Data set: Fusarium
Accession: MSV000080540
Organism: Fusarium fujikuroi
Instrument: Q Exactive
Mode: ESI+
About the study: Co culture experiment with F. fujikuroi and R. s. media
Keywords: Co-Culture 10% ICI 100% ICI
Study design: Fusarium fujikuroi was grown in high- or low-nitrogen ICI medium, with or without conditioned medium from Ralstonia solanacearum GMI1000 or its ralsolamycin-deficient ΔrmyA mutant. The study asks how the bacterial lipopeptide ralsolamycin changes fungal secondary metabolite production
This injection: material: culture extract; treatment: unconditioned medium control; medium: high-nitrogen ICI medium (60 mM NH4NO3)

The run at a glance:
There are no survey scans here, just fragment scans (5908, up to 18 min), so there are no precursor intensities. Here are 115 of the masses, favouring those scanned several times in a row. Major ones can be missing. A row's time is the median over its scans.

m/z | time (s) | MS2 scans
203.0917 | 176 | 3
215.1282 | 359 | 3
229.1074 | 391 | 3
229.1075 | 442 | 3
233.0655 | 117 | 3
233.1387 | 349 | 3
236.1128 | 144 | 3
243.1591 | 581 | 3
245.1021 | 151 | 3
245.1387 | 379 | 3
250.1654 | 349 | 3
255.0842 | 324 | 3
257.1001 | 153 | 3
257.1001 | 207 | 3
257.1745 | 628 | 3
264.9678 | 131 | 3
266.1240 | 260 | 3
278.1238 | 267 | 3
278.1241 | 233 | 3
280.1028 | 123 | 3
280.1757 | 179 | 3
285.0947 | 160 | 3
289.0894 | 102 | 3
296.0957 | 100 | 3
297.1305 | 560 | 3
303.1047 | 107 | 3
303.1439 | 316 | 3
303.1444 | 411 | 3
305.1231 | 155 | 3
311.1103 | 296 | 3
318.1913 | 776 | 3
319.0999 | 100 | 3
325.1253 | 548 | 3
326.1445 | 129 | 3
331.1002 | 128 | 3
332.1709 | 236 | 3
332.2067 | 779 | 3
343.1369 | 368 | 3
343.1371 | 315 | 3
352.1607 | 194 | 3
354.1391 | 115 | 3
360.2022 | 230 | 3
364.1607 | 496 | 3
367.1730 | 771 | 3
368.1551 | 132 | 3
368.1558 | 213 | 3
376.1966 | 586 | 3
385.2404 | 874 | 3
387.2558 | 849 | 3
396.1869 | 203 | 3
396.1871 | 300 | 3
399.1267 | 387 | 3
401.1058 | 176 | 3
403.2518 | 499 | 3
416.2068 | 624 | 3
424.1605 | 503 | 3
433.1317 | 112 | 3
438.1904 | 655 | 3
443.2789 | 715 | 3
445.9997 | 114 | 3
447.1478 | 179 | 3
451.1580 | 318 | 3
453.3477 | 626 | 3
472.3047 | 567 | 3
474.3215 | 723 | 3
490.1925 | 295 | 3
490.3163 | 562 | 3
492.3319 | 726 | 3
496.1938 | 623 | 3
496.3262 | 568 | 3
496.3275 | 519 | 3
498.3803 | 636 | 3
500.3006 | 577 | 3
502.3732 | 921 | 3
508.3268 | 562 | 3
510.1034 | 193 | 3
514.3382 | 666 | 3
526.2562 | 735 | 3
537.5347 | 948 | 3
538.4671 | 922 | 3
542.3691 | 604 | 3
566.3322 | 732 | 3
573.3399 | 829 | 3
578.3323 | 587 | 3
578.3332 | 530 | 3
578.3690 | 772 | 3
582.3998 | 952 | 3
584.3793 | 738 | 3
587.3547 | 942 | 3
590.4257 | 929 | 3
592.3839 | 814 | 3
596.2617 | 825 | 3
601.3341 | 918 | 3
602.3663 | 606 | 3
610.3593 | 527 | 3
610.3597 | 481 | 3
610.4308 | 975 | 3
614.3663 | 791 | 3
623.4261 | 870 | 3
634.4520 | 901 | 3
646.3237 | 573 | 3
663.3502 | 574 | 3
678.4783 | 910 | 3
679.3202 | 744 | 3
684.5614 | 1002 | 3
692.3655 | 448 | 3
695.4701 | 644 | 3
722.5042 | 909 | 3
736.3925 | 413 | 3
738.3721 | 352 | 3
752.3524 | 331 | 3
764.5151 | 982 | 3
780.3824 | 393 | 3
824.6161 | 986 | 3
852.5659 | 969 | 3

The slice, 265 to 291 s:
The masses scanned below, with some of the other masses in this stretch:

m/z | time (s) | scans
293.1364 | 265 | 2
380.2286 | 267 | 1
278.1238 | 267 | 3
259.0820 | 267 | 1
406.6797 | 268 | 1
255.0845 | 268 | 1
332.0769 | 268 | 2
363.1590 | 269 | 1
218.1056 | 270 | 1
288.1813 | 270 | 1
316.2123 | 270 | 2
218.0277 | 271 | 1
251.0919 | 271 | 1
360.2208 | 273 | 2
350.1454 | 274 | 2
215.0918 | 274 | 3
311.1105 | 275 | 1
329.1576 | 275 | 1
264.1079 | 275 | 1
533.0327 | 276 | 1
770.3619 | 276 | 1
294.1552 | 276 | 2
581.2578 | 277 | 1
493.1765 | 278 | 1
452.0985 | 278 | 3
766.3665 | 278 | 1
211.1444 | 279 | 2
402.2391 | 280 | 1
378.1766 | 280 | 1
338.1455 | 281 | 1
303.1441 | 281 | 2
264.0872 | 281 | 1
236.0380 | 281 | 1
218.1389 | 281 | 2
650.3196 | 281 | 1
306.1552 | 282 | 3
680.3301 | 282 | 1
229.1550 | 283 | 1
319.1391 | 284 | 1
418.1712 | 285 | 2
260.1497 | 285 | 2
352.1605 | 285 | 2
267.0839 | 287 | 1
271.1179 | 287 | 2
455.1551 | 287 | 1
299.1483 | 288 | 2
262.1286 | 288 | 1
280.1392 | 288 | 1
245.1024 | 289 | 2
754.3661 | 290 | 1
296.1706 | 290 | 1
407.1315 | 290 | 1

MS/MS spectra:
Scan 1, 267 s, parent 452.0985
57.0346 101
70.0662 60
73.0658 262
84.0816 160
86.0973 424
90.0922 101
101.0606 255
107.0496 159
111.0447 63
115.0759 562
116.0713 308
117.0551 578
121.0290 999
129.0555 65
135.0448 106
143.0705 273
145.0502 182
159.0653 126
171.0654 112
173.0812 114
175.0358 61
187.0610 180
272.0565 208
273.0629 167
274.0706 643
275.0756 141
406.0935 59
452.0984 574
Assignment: Fragments with one fitting formula: 129.0555 C6H9O3+, 117.0551 C5H9O3+, 116.0713 C5H10NO2+, 115.0759 C6H11O2+, 111.0447 C6H7O2+, 107.0496 C7H7O+, 101.0606 C5H9O2+, 90.0922 C4H12NO+, 86.0973 C5H12N+, 84.0816 C5H10N+, 73.0658 C4H9O+, 70.0662 C4H8N+, 57.0346 C3H5O+. Ranked ion formulas (unconfirmed): C23H18NO9+, score 0.42.

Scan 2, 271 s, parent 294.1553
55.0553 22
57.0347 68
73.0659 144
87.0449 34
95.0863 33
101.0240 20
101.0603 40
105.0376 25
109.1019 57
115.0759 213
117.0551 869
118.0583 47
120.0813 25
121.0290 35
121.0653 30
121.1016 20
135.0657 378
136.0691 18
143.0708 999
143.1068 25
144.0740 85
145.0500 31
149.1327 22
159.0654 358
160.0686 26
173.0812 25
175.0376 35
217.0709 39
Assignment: C12H24NO7+; most likely C12H20O7 as [M+NH4]+. No structure assigned.
Fragment ions: m/z 57.0347 C3H5O+ | m/z 73.0659 C4H9O+ | m/z 101.0603 C5H9O2+ (loss of C7H15NO5) | m/z 109.1019 C8H13+ (loss of C4H11NO7) | m/z 115.0759 C6H11O2+ (loss of C6H13NO5) | m/z 117.0551 C5H9O3+ (loss of C7H15NO4) | m/z 135.0657 C5H11O4+ (loss of C7H13NO3) | m/z 159.0654 C7H11O4+ (loss of C5H13NO3)

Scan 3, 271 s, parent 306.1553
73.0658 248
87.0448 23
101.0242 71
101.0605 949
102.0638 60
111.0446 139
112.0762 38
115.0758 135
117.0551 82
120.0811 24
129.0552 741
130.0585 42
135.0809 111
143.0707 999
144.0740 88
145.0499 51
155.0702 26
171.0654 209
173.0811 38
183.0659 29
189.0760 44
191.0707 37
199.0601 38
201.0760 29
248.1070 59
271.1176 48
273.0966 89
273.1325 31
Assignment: Best ion formula, uncertain: C13H24NO7+.
Fragment ions: m/z 73.0658 C4H9O+ | m/z 101.0242 C4H5O3+ | m/z 101.0605 C5H9O2+ | m/z 111.0446 C6H7O2+ (loss of C7H17NO5) | m/z 115.0758 C6H11O2+ (loss of C7H13NO5) | m/z 117.0551 C5H9O3+ (loss of C8H15NO4) | m/z 129.0552 C6H9O3+ (loss of C7H15NO4) | m/z 135.0809 C9H11O+ | m/z 145.0499 C6H9O4+ (loss of C7H15NO3) | m/z 171.0654 C8H11O4+ (loss of C5H13NO3) | m/z 189.0760 C8H13O5+ (loss of C5H11NO2) | m/z 271.1176 C13H19O6+ (loss of H2O + NH3)

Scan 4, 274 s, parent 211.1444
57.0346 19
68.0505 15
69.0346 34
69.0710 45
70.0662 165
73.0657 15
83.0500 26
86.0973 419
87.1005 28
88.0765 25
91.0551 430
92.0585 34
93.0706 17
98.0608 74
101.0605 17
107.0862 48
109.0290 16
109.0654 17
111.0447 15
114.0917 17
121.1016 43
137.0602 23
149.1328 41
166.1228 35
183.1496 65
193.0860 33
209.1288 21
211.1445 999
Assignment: C11H19N2O2+; most likely C11H18N2O2 as [M+H]+. No structure assigned.
Chance of each structure for C11H18N2O2 [M+H]+: 0.45 Cyclo(proline-leucine), CC(C)CC1NC(=O)C2CCCN2C1=O | 0.55 something else
Fragment ions: m/z 57.0346 C3H5O+ (loss of C8H14N2O) | m/z 69.0346 C4H5O+ (loss of C7H14N2O) | m/z 69.0710 C5H9+ (loss of C6H10N2O2) | m/z 70.0662 C4H8N+ (loss of C7H11NO2) | m/z 83.0500 C5H7O+ (loss of C6H12N2O) | m/z 86.0973 C5H12N+ (loss of C6H7NO2) | m/z 88.0765 C4H10NO+ (loss of C7H9NO) | m/z 91.0551 C7H7+ (loss of C4H12N2O2) | m/z 98.0608 C5H8NO+ (loss of C6H11NO) | m/z 107.0862 C8H11+ (loss of C3H8N2O2) | m/z 121.1016 C9H13+ (loss of C2H6N2O2) | m/z 137.0602 C8H9O2+ (loss of C3H10N2) | m/z 166.1228 C10H16NO+ (loss of CH3NO) | m/z 183.1496 C10H19N2O+ (loss of CO) | m/z 211.1445 C11H19N2O2+ precursor

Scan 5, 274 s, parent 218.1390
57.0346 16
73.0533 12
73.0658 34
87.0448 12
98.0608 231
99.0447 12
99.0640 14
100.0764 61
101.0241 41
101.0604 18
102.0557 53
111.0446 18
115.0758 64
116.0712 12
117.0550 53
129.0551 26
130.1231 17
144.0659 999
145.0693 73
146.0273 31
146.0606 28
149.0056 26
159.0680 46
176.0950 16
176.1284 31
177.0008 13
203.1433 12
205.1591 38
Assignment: Ion formula C10H20NO4+; adduct and structure open. Likely class: Carboxylic acids and derivatives.
Fragment ions: m/z 98.0608 C5H8NO+ (loss of C5H12O3) | m/z 100.0764 C5H10NO+ (loss of C5H10O3) | m/z 101.0241 C4H5O3+ (loss of C6H15NO) | m/z 102.0557 C4H8NO2+ (loss of C6H12O2) | m/z 115.0758 C6H11O2+ (loss of C4H9NO2) | m/z 117.0550 C5H9O3+ (loss of C5H11NO) | m/z 144.0659 C6H10NO3+ (loss of C4H10O)

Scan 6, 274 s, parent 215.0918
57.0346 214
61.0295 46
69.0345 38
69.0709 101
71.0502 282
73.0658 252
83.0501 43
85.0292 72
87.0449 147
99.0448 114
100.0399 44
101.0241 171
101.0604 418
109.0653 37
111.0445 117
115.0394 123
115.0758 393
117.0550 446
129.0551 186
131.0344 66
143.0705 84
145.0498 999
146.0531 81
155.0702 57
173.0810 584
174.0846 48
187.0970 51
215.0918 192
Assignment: Best ion formula, uncertain: C10H15O5+.
Fragment ions: m/z 57.0346 C3H5O+ (loss of C7H10O4) | m/z 61.0295 C2H5O2+ (loss of C8H10O3) | m/z 69.0709 C5H9+ (loss of C5H6O5) | m/z 71.0502 C4H7O+ (loss of C6H8O4) | m/z 73.0658 C4H9O+ (loss of C6H6O4) | m/z 83.0501 C5H7O+ (loss of C5H8O4) | m/z 85.0292 C4H5O2+ (loss of C6H10O3) | m/z 87.0449 C4H7O2+ (loss of C6H8O3) | m/z 99.0448 C5H7O2+ (loss of C5H8O3) | m/z 101.0241 C4H5O3+ (loss of C6H10O2) | m/z 101.0604 C5H9O2+ (loss of C5H6O3) | m/z 111.0445 C6H7O2+ (loss of C4H8O3) | m/z 115.0394 C5H7O3+ (loss of C5H8O2) | m/z 115.0758 C6H11O2+ (loss of C4H4O3) | m/z 117.0550 C5H9O3+ (loss of C5H6O2) | m/z 129.0551 C6H9O3+ (loss of C4H6O2) | m/z 131.0344 C5H7O4+ (loss of C5H8O) | m/z 145.0498 C6H9O4+ (loss of C4H6O) | m/z 155.0702 C8H11O3+ (loss of C2H4O2) | m/z 173.0810 C8H13O4+ (loss of C2H2O) | m/z 187.0970 C9H15O4+ (loss of CO) | m/z 215.0918 C10H15O5+ precursor

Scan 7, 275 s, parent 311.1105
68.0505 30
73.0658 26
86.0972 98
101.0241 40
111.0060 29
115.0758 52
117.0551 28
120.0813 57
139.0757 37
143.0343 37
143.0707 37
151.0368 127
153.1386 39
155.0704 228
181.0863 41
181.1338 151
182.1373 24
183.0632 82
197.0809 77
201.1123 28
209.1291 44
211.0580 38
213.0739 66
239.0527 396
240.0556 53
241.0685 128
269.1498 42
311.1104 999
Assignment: Fragments with one fitting formula: 120.0813 C8H10N+, 117.0551 C5H9O3+, 101.0241 C4H5O3+, 86.0972 C5H12N+, 73.0658 C4H9O+, 68.0505 C4H6N+.

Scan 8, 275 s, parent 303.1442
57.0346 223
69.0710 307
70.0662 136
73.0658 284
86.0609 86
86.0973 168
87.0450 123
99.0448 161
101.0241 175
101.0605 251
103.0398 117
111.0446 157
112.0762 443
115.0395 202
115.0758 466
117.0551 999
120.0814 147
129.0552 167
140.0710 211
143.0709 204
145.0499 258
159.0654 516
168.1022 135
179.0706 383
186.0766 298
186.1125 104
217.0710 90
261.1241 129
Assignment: Fragments with one fitting formula: 129.0552 C6H9O3+, 120.0814 C8H10N+, 117.0551 C5H9O3+, 115.0395 C5H7O3+, 112.0762 C6H10NO+, 111.0446 C6H7O2+, 103.0398 C4H7O3+, 101.0605 C5H9O2+, 101.0241 C4H5O3+, 99.0448 C5H7O2+, 87.0450 C4H7O2+, 86.0973 C5H12N+, 86.0609 C4H8NO+, 73.0658 C4H9O+, 70.0662 C4H8N+, 69.0710 C5H9+.

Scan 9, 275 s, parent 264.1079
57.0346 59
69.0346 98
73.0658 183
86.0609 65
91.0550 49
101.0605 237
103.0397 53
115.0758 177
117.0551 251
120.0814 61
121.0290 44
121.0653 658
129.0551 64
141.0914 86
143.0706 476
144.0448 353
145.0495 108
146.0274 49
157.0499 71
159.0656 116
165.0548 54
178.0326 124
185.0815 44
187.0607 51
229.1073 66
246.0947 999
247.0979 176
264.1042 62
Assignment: Fragments with one fitting formula: 117.0551 C5H9O3+, 103.0397 C4H7O3+, 101.0605 C5H9O2+, 86.0609 C4H8NO+, 73.0658 C4H9O+, 69.0346 C4H5O+, 57.0346 C3H5O+.

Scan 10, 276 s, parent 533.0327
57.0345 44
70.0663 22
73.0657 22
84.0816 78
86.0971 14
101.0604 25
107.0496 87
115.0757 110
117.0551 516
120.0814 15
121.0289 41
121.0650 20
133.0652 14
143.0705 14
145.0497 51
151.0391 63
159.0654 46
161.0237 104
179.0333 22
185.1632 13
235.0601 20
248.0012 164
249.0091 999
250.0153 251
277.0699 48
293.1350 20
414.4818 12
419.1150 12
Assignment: Fragments with one fitting formula: 117.0551 C5H9O3+, 107.0496 C7H7O+, 84.0816 C5H10N+.

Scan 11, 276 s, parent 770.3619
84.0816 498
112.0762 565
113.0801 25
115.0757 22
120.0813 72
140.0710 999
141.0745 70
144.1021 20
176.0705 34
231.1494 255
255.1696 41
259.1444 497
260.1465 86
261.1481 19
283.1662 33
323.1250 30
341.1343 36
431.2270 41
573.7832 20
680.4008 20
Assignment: Fragments with one fitting formula: 120.0813 C8H10N+, 112.0762 C6H10NO+, 84.0816 C5H10N+.

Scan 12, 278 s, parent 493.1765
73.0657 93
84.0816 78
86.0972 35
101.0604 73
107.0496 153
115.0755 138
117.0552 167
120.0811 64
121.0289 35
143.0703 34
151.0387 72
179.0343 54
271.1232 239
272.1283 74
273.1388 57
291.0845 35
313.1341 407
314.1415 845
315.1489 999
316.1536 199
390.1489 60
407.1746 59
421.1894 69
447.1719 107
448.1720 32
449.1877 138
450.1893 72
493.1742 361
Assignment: Neutral losses: CO2 to 449.1877, CH2O2 to 447.1719. Fragments with one fitting formula: 120.0811 C8H10N+, 117.0552 C5H9O3+, 107.0496 C7H7O+, 101.0604 C5H9O2+, 84.0816 C5H10N+, 73.0657 C4H9O+.

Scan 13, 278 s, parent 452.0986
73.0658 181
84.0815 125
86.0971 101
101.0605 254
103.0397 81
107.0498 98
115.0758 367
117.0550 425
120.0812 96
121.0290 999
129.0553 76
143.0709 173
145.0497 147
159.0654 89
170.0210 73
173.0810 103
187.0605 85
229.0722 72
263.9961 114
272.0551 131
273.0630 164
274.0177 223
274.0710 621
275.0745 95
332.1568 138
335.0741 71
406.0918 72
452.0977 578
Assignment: Fragments with one fitting formula: 129.0553 C6H9O3+, 120.0812 C8H10N+, 117.0550 C5H9O3+, 107.0498 C7H7O+, 103.0397 C4H7O3+, 101.0605 C5H9O2+, 86.0971 C5H12N+, 84.0815 C5H10N+, 73.0658 C4H9O+. Ranked ion formulas (unconfirmed): C20H22NO9S+, score 0.20.

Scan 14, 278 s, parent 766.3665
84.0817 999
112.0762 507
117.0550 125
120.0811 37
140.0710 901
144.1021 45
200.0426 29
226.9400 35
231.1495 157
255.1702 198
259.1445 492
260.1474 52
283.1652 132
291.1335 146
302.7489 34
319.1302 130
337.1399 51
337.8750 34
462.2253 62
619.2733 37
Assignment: Fragments with one fitting formula: 117.0550 C5H9O3+, 112.0762 C6H10NO+, 84.0817 C5H10N+.

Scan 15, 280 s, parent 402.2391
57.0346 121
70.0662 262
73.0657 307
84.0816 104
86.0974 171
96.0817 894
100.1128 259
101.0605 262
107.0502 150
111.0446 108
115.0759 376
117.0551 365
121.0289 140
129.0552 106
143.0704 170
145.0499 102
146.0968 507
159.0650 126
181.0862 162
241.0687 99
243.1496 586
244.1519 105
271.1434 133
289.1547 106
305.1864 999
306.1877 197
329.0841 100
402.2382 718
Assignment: Fragments with one fitting formula: 146.0968 C10H12N+, 129.0552 C6H9O3+, 117.0551 C5H9O3+, 115.0759 C6H11O2+, 111.0446 C6H7O2+, 107.0502 C7H7O+, 101.0605 C5H9O2+, 100.1128 C6H14N+, 96.0817 C6H10N+, 86.0974 C5H12N+, 84.0816 C5H10N+, 73.0657 C4H9O+, 70.0662 C4H8N+, 57.0346 C3H5O+. Ranked ion formulas (unconfirmed): C22H32N3O4+, score 0.28.

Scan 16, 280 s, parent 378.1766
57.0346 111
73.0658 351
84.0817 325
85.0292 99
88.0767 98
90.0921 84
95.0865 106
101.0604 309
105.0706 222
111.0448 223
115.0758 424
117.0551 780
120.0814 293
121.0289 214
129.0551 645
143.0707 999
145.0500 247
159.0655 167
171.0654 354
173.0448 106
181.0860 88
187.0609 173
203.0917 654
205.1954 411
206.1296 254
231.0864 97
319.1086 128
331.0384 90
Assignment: Ranked ion formulas (unconfirmed): C16H28NO9+, score 0.68. If C16H28NO9+: fragment formulas: 231.0864 C10H15O6+, 203.0917 C9H15O5+, 187.0609 C8H11O5+, 181.0860 C10H13O3+, 173.0448 C7H9O5+, 171.0654 C8H11O4+, 159.0655 C7H11O4+, 145.0500 C6H9O4+, 129.0551 C6H9O3+, 121.0289 C7H5O2+, 117.0551 C5H9O3+, 115.0758 C6H11O2+, 111.0448 C6H7O2+, 105.0706 C8H9+, 101.0604 C5H9O2+, 95.0865 C7H11+, 85.0292 C4H5O2+, 73.0658 C4H9O+, 57.0346 C3H5O+.

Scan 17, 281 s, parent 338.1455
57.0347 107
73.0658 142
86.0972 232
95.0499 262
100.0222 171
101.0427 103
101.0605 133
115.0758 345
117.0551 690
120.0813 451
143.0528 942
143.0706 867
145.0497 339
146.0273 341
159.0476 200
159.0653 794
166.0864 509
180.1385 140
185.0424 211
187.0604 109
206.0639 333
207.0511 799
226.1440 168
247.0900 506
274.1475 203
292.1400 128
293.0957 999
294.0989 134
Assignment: Neutral losses: CH2O2 to 292.1400. Fragments with one fitting formula: 120.0813 C8H10N+, 117.0551 C5H9O3+, 101.0605 C5H9O2+, 95.0499 C6H7O+, 86.0972 C5H12N+, 73.0658 C4H9O+.

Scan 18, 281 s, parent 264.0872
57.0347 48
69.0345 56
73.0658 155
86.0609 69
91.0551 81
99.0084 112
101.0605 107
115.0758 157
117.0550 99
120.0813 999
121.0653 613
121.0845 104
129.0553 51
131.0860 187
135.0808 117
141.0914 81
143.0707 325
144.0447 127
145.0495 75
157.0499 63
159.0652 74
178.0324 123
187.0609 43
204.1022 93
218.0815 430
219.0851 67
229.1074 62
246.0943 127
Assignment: C13H14NO5+; most likely C13H13NO5 as [M+H]+. No structure assigned.
Chance of each structure for C13H13NO5 [M+H]+: 0.16 O=C(O)C=CC(=O)NC(Cc1ccccc1)C(=O)O | 0.84 something else
Fragment ions: m/z 57.0347 C3H5O+ | m/z 69.0345 C4H5O+ (loss of C9H9NO4) | m/z 73.0658 C4H9O+ (loss of C9H5NO4) | m/z 86.0609 C4H8NO+ (loss of C9H6O4) | m/z 91.0551 C7H7+ (loss of C6H7NO5) | m/z 99.0084 C4H3O3+ (loss of C9H11NO2) | m/z 101.0605 C5H9O2+ (loss of C8H5NO3) | m/z 117.0550 C5H9O3+ (loss of C8H5NO2) | m/z 120.0813 C8H10N+ (loss of C5H4O5) | m/z 121.0653 C8H9O+ (loss of C5H5NO4) | m/z 129.0553 C6H9O3+ (loss of C7H5NO2) | m/z 131.0860 C10H11+ (loss of C3H3NO5) | m/z 135.0808 C9H11O+ (loss of C4H3NO4) | m/z 144.0447 C9H6NO+ (loss of C4H8O4) | m/z 145.0495 C6H9O4+ (loss of C7H5NO) | m/z 157.0499 C7H9O4+ (loss of C6H5NO) | m/z 159.0652 C7H11O4+ (loss of C6H3NO) | m/z 187.0609 C8H11O5+ (loss of C5H3N) | m/z 218.0815 C12H12NO3+ (loss of CH2O2)

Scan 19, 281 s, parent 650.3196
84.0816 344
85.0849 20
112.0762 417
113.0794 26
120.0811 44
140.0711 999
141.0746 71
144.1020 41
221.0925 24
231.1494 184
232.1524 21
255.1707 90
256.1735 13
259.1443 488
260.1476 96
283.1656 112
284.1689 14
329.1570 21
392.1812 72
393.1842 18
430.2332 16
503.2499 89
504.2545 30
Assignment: Fragments with one fitting formula: 112.0762 C6H10NO+, 84.0816 C5H10N+.

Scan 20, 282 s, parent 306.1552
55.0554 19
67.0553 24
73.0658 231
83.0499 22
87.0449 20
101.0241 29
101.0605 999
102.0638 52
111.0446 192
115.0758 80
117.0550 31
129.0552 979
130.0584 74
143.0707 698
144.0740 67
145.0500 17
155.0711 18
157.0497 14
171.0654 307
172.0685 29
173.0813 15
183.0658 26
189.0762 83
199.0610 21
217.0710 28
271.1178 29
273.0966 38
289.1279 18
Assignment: Best ion formula, uncertain: C13H24NO7+.
Fragment ions: m/z 73.0658 C4H9O+ | m/z 101.0605 C5H9O2+ | m/z 111.0446 C6H7O2+ (loss of C7H17NO5) | m/z 115.0758 C6H11O2+ (loss of C7H13NO5) | m/z 129.0552 C6H9O3+ (loss of C7H15NO4) | m/z 171.0654 C8H11O4+ (loss of C5H13NO3) | m/z 189.0762 C8H13O5+ (loss of C5H11NO2)

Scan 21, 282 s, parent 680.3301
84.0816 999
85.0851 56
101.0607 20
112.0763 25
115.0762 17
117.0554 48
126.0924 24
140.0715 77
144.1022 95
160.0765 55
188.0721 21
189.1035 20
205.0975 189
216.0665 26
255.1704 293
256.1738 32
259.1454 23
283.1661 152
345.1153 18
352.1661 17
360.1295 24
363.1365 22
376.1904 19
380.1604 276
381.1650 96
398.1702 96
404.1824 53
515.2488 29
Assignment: Fragments with one fitting formula: 140.0715 C7H10NO2+, 84.0816 C5H10N+.

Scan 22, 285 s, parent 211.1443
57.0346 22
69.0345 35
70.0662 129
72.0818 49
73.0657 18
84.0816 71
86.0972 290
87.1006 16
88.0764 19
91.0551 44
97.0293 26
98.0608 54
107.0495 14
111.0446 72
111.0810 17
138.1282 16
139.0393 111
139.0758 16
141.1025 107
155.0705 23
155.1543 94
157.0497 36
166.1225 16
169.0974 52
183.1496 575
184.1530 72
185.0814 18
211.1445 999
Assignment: C11H19N2O2+; most likely C11H18N2O2 as [M+H]+. No structure assigned.
Chance of each structure for C11H18N2O2 [M+H]+: 0.45 Cyclo(proline-leucine), CC(C)CC1NC(=O)C2CCCN2C1=O | 0.16 3-(2-methylpropylidene)-6-propan-2-ylpiperazine-2,5-dione, CC(C)C=C1NC(=O)C(C(C)C)NC1=O | 0.39 something else
Fragment ions: m/z 69.0345 C4H5O+ (loss of C7H14N2O) | m/z 70.0662 C4H8N+ (loss of C7H11NO2) | m/z 72.0818 C4H10N+ (loss of C7H9NO2) | m/z 84.0816 C5H10N+ (loss of C6H9NO2) | m/z 86.0972 C5H12N+ (loss of C6H7NO2) | m/z 91.0551 C7H7+ (loss of C4H12N2O2) | m/z 97.0293 C5H5O2+ (loss of C6H14N2) | m/z 98.0608 C5H8NO+ (loss of C6H11NO) | m/z 111.0446 C6H7O2+ (loss of C5H12N2) | m/z 141.1025 C7H13N2O+ (loss of C4H6O) | m/z 155.1543 C9H19N2+ (loss of C2O2) | m/z 169.0974 C8H13N2O2+ (loss of C3H6) | m/z 183.1496 C10H19N2O+ (loss of CO) | m/z 211.1445 C11H19N2O2+ precursor

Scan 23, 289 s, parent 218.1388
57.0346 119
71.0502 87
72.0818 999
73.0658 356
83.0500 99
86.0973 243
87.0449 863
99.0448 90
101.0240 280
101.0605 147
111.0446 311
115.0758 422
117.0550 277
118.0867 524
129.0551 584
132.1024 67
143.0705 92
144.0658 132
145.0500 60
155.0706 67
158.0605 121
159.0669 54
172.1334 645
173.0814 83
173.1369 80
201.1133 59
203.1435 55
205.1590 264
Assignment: Ion formula C10H20NO4+; adduct and structure open. Likely class: Carboxylic acids and derivatives.
Fragment ions: m/z 57.0346 C3H5O+ (loss of C7H15NO3) | m/z 71.0502 C4H7O+ (loss of C6H13NO3) | m/z 72.0818 C4H10N+ (loss of C6H10O4) | m/z 73.0658 C4H9O+ (loss of C6H11NO3) | m/z 83.0500 C5H7O+ (loss of C5H13NO3) | m/z 86.0973 C5H12N+ (loss of C5H8O4) | m/z 87.0449 C4H7O2+ (loss of C6H13NO2) | m/z 99.0448 C5H7O2+ (loss of C5H13NO2) | m/z 101.0240 C4H5O3+ (loss of C6H15NO) | m/z 101.0605 C5H9O2+ (loss of C5H11NO2) | m/z 111.0446 C6H7O2+ | m/z 115.0758 C6H11O2+ (loss of C4H9NO2) | m/z 117.0550 C5H9O3+ (loss of C5H11NO) | m/z 118.0867 C5H12NO2+ (loss of C5H8O2) | m/z 129.0551 C6H9O3+ (loss of C4H11NO) | m/z 132.1024 C6H14NO2+ (loss of C4H6O2) | m/z 144.0658 C6H10NO3+ (loss of C4H10O) | m/z 145.0500 C6H9O4+ (loss of C4H11N) | m/z 155.0706 C8H11O3+ | m/z 172.1334 C9H18NO2+ (loss of CH2O2) | m/z 173.0814 C8H13O4+ (loss of C2H7N) | m/z 201.1133 C10H17O4+ (loss of NH3)

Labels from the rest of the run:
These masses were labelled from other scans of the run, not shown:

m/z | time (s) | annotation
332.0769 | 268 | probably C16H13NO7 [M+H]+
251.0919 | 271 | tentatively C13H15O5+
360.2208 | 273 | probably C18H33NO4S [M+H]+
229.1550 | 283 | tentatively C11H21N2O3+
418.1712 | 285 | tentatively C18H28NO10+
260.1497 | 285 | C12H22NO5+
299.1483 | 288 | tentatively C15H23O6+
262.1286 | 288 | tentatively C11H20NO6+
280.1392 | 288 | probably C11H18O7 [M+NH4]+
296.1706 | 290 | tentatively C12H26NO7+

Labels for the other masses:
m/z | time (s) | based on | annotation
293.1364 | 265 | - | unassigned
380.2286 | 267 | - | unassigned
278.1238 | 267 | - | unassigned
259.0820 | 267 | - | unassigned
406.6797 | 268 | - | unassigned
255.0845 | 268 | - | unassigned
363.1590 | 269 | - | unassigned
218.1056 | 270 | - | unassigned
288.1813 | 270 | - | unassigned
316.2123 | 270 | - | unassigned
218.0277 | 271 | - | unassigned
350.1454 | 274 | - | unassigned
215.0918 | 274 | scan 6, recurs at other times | tentatively C10H15O5+ (perhaps background, or a peak's tail)
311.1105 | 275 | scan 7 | unassigned
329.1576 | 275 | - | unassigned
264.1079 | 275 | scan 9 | unassigned
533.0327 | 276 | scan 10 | unassigned
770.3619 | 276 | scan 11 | unassigned
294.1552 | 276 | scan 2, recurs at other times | probably C12H20O7 [M+NH4]+ (perhaps background, or a peak's tail)
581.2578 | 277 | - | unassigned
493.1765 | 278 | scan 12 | unassigned
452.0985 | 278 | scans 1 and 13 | unassigned
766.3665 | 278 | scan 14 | unassigned
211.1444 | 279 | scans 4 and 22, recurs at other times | probably C11H18N2O2 [M+H]+ (perhaps background, or a peak's tail)
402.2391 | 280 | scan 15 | unassigned
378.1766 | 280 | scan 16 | unassigned
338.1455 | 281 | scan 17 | unassigned
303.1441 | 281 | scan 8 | unassigned
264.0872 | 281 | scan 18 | probably C13H13NO5 [M+H]+
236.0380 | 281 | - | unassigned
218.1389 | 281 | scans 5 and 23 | C10H20NO4+
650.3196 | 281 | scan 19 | unassigned
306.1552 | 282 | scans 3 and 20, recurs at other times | tentatively C13H24NO7+ (perhaps background, or a peak's tail)
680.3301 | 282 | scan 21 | unassigned
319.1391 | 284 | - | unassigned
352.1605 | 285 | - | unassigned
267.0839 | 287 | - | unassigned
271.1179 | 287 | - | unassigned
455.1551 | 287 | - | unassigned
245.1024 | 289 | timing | probably [M+H-H2O]+ of the molecule that gives 280.1392 (C11H18O7)
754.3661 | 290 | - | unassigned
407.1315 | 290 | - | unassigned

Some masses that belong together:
- At 288 s, 2 masses probably come from one molecule, C11H18O7: 280.1392 [M+NH4]+ and 245.1024 [M+H-H2O]+.